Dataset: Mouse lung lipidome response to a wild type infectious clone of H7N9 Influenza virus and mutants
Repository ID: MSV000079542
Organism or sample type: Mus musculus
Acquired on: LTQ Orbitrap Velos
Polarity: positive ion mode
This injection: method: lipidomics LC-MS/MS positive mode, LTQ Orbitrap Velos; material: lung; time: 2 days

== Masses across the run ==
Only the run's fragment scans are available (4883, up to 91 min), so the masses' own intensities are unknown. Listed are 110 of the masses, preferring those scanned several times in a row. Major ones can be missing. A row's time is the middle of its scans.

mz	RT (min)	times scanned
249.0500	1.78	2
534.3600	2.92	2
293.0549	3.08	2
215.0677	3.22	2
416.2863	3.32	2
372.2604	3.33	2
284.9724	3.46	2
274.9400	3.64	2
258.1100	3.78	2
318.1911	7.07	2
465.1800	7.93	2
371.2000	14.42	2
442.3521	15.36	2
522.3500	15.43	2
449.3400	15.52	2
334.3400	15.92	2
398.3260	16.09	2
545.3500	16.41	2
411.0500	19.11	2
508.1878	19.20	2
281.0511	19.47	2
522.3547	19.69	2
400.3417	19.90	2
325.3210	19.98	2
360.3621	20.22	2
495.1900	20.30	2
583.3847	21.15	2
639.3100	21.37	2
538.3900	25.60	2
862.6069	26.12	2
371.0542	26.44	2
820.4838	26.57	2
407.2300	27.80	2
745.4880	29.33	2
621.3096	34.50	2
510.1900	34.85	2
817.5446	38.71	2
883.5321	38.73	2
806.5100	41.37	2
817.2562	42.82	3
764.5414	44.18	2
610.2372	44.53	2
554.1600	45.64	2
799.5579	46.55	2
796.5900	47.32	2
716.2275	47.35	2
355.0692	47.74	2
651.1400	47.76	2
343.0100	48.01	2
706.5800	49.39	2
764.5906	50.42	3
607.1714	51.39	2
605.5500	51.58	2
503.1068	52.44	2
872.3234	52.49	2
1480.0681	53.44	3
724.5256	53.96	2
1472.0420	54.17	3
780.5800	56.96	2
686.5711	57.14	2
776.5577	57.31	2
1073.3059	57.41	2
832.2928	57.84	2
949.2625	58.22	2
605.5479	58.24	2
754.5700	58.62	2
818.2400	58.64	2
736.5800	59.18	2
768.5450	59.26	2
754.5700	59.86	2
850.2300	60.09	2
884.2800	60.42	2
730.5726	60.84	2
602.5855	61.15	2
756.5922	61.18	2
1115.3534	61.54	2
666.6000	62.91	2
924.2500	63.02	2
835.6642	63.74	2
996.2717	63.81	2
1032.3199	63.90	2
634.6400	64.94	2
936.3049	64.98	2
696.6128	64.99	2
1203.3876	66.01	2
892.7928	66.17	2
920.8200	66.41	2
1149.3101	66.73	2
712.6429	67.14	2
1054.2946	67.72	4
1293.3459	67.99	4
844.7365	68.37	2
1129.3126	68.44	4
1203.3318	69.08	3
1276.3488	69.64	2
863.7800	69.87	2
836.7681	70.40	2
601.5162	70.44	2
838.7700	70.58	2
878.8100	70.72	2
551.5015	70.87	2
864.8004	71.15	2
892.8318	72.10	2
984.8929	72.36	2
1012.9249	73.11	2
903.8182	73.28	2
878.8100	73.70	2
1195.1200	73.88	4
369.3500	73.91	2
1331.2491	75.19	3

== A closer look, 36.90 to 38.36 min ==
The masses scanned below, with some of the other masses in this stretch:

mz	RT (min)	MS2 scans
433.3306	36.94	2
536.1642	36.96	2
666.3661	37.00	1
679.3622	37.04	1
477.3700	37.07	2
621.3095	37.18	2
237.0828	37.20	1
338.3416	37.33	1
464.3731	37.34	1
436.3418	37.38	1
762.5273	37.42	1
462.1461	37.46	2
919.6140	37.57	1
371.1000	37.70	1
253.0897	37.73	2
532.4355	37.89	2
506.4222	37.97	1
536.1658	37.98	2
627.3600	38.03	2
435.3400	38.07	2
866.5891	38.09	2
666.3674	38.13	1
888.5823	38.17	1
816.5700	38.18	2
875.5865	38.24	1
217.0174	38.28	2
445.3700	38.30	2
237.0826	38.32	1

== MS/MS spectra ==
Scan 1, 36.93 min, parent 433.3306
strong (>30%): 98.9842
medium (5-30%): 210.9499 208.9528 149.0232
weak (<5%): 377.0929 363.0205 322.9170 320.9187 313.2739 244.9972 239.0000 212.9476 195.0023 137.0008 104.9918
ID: Tentative composition C27H45O4+. Much of the strong signal is not assigned to this ion.

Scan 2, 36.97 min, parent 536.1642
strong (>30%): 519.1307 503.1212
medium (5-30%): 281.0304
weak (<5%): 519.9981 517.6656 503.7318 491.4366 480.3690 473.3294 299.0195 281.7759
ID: Reads as siloxane background ion. A better scan would help confirm this.

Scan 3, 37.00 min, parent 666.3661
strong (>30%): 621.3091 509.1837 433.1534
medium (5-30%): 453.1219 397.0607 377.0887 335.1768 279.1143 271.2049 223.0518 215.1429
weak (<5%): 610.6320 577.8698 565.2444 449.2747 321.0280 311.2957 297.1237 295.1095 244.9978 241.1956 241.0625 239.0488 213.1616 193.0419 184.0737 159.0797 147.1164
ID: Mass differences fit C2H7N to 621.3091. Tentative formulas, best first: C29H57NNaO14+ 0.12.

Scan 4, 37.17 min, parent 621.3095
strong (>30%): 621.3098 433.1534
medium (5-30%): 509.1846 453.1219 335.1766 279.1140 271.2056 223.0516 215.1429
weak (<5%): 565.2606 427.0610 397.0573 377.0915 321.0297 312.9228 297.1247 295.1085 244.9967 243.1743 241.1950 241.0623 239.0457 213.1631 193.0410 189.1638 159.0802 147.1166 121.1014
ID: C33H51O7P2+; most likely C33H50O7P2 as [M+H]+. No structure assigned. Class: Benzene and substituted derivatives.
Peaks: 621.3098 C33H51O7P2+ (precursor); 509.1846 C25H35O7P2+; 453.1219 C21H27O7P2+; 433.1534 C19H31O7P2+; 377.0915 C15H23O7P2+; 335.1766 C19H28O3P+; 295.1085 C15H20O4P+; 279.1140 C15H20O3P+; 271.2056 C19H27O+; 244.9967 C5H11O7P2+; 243.1743 C17H23O+; 241.1950 C18H25+; 223.0516 C11H12O3P+; 215.1429 C15H19O+; 213.1631 C16H21+; 189.1638 C14H21+; 159.0802 C11H11O+; 147.1166 C11H15+; 121.1014 C9H13+

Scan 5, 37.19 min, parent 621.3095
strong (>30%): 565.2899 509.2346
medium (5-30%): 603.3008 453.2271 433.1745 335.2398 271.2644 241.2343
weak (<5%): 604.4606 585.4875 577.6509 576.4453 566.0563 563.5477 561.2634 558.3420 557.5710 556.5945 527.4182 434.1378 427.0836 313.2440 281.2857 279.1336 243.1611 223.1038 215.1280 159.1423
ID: Ion formula C33H51O7P2+; adduct and structure open. A better scan would help confirm this.

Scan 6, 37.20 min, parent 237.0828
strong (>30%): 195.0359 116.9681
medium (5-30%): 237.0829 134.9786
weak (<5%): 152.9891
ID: Reads as inorganic or metal-containing ion.

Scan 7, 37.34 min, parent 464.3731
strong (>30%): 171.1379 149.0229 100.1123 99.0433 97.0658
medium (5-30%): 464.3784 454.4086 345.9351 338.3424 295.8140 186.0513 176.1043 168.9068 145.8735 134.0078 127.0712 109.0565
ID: Ion formula C28H50NO4+; adduct and structure open. Class: Benzene and substituted derivatives.
Peaks: 464.3784 C28H50NO4+ (precursor); 338.3424 C22H44NO+; 171.1379 C10H19O2+; 149.0229 C8H5O3+; 99.0433 C5H7O2+

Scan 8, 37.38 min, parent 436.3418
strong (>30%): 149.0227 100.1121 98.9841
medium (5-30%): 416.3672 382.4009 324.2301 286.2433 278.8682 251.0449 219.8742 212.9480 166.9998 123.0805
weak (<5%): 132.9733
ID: By mass alone: 123.0805 C8H11O+, 100.1121 C6H14N+.

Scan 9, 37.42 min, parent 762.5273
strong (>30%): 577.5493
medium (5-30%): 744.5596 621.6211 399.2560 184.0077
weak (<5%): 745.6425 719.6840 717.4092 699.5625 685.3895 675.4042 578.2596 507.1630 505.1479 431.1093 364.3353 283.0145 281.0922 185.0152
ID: Tentative composition C40H77NO10P+.
Peaks: 399.2560 C28H33NO+•

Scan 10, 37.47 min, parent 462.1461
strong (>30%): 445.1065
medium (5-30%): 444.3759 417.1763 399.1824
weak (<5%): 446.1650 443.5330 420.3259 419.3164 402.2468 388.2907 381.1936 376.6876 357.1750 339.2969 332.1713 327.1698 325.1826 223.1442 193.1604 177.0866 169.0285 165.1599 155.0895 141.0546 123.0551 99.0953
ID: Reads as siloxane background ion. A better scan would help confirm this.

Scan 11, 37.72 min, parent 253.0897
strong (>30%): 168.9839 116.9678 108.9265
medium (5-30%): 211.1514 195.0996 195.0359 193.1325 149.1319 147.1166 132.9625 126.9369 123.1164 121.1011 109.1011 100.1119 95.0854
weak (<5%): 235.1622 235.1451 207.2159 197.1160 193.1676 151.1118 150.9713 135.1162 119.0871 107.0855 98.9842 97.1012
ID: By mass alone: 149.1319 C11H17+, 147.1166 C11H15+, 123.1164 C9H15+, 121.1011 C9H13+, 109.1011 C8H13+, 95.0854 C7H11+.

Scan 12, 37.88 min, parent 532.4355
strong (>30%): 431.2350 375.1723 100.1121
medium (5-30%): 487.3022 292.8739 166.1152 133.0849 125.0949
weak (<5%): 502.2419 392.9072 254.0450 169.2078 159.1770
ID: Tentative composition C33H58NO4+. A better scan would help confirm this.
Peaks: 100.1121 C6H14N+

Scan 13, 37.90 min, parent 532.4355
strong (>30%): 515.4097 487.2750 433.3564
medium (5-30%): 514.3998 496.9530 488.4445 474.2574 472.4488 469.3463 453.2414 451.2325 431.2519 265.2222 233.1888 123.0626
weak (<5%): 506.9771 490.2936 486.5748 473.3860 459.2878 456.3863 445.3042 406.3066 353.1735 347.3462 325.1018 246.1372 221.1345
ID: Tentative composition C33H58NO4+.

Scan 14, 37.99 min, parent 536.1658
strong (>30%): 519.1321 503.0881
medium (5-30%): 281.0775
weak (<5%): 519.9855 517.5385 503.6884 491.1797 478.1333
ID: Reads as siloxane background ion. A better scan would help confirm this.

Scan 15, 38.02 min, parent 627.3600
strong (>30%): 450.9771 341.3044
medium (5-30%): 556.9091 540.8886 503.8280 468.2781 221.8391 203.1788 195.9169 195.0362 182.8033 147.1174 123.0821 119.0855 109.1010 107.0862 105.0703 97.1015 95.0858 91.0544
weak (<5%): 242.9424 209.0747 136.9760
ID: By mass alone: 147.1174 C11H15+, 119.0855 C9H11+, 109.1010 C8H13+, 107.0862 C8H11+, 105.0703 C8H9+, 97.1015 C7H13+, 95.0858 C7H11+, 91.0544 C7H7+.

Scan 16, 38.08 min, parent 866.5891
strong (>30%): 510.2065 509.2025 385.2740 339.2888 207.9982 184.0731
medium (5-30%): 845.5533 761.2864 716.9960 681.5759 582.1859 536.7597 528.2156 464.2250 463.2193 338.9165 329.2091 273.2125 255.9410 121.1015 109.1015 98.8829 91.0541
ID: Tentatively the lipid PS 42:5 (C48H84NO10P, [M+H]+).
Peaks: 385.2740 C25H37O3+; 339.2888 C21H39O3+; 329.2091 C14H34O6P+; 184.0731 C5H15NO4P+; 121.1015 C9H13+; 109.1015 C8H13+; 91.0541 C7H7+

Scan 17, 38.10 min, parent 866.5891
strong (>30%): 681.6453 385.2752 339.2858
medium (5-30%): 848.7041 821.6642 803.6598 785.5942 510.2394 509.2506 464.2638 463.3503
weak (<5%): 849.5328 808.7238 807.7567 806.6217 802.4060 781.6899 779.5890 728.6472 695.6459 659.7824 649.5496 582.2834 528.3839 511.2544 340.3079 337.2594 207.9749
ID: Tentative composition C48H85NO10P+.

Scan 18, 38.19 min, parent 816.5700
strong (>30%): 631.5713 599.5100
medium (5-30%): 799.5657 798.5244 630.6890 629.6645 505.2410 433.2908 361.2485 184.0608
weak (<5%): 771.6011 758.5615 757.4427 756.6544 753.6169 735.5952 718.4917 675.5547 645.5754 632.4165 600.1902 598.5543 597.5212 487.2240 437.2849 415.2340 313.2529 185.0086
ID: Ion formula C44H83NO10P+; adduct and structure open. A better scan would help confirm this.

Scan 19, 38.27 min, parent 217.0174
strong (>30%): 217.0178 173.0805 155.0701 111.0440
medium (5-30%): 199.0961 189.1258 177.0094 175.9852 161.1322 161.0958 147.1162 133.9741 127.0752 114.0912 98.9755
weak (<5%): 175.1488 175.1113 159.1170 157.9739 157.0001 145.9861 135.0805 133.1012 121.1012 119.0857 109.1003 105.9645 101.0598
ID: By mass alone: 111.0440 C6H7O2+.

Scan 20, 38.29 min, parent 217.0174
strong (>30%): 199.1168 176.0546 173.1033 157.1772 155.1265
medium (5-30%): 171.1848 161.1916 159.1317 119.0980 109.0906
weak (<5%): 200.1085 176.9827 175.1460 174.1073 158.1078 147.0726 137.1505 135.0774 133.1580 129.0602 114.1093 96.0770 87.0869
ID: Unknown.

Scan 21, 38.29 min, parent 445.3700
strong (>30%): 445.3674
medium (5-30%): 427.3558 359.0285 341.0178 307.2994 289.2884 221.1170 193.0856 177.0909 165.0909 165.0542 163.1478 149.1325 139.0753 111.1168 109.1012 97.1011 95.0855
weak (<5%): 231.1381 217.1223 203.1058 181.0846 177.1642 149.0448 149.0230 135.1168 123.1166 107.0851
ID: By mass alone: 163.1478 C12H19+, 149.1325 C11H17+, 135.1168 C10H15+, 123.1166 C9H15+, 111.1168 C8H15+, 109.1012 C8H13+, 107.0851 C8H11+, 97.1011 C7H13+, 95.0855 C7H11+.

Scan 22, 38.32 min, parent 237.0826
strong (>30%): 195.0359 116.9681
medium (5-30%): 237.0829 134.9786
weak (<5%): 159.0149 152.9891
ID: Reads as inorganic or metal-containing ion.

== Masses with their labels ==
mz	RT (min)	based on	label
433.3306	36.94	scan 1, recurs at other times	tentatively C27H45O4+ (the spectrum may be mixed) (perhaps background, or a peak's tail)
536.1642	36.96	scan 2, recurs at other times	probably a siloxane background ion (perhaps background, or a peak's tail)
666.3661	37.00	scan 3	unlabelled
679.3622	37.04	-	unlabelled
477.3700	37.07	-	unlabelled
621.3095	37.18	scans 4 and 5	probably C33H50O7P2 [M+H]+
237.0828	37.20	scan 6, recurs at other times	probably an inorganic or metal-containing ion (perhaps background, or a peak's tail)
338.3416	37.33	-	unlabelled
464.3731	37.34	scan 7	C28H50NO4+
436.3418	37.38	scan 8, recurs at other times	unlabelled (perhaps background, or a peak's tail)
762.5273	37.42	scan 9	tentatively C40H77NO10P+
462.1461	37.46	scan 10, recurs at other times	probably a siloxane background ion (perhaps background, or a peak's tail)
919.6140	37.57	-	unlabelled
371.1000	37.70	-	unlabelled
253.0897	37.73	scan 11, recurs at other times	unlabelled (perhaps background, or a peak's tail)
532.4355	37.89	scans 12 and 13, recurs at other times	tentatively C33H58NO4+ (perhaps background, or a peak's tail)
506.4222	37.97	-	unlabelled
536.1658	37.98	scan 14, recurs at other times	probably a siloxane background ion (perhaps background, or a peak's tail)
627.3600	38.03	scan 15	unlabelled
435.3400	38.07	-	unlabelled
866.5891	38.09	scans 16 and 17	tentatively PS 42:5, C48H84NO10P [M+H]+
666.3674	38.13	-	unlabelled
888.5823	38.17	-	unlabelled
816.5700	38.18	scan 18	probably C44H83NO10P+
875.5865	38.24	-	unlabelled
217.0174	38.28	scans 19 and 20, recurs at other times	unlabelled (perhaps background, or a peak's tail)
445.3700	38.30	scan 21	unlabelled
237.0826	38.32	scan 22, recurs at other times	probably an inorganic or metal-containing ion (perhaps background, or a peak's tail)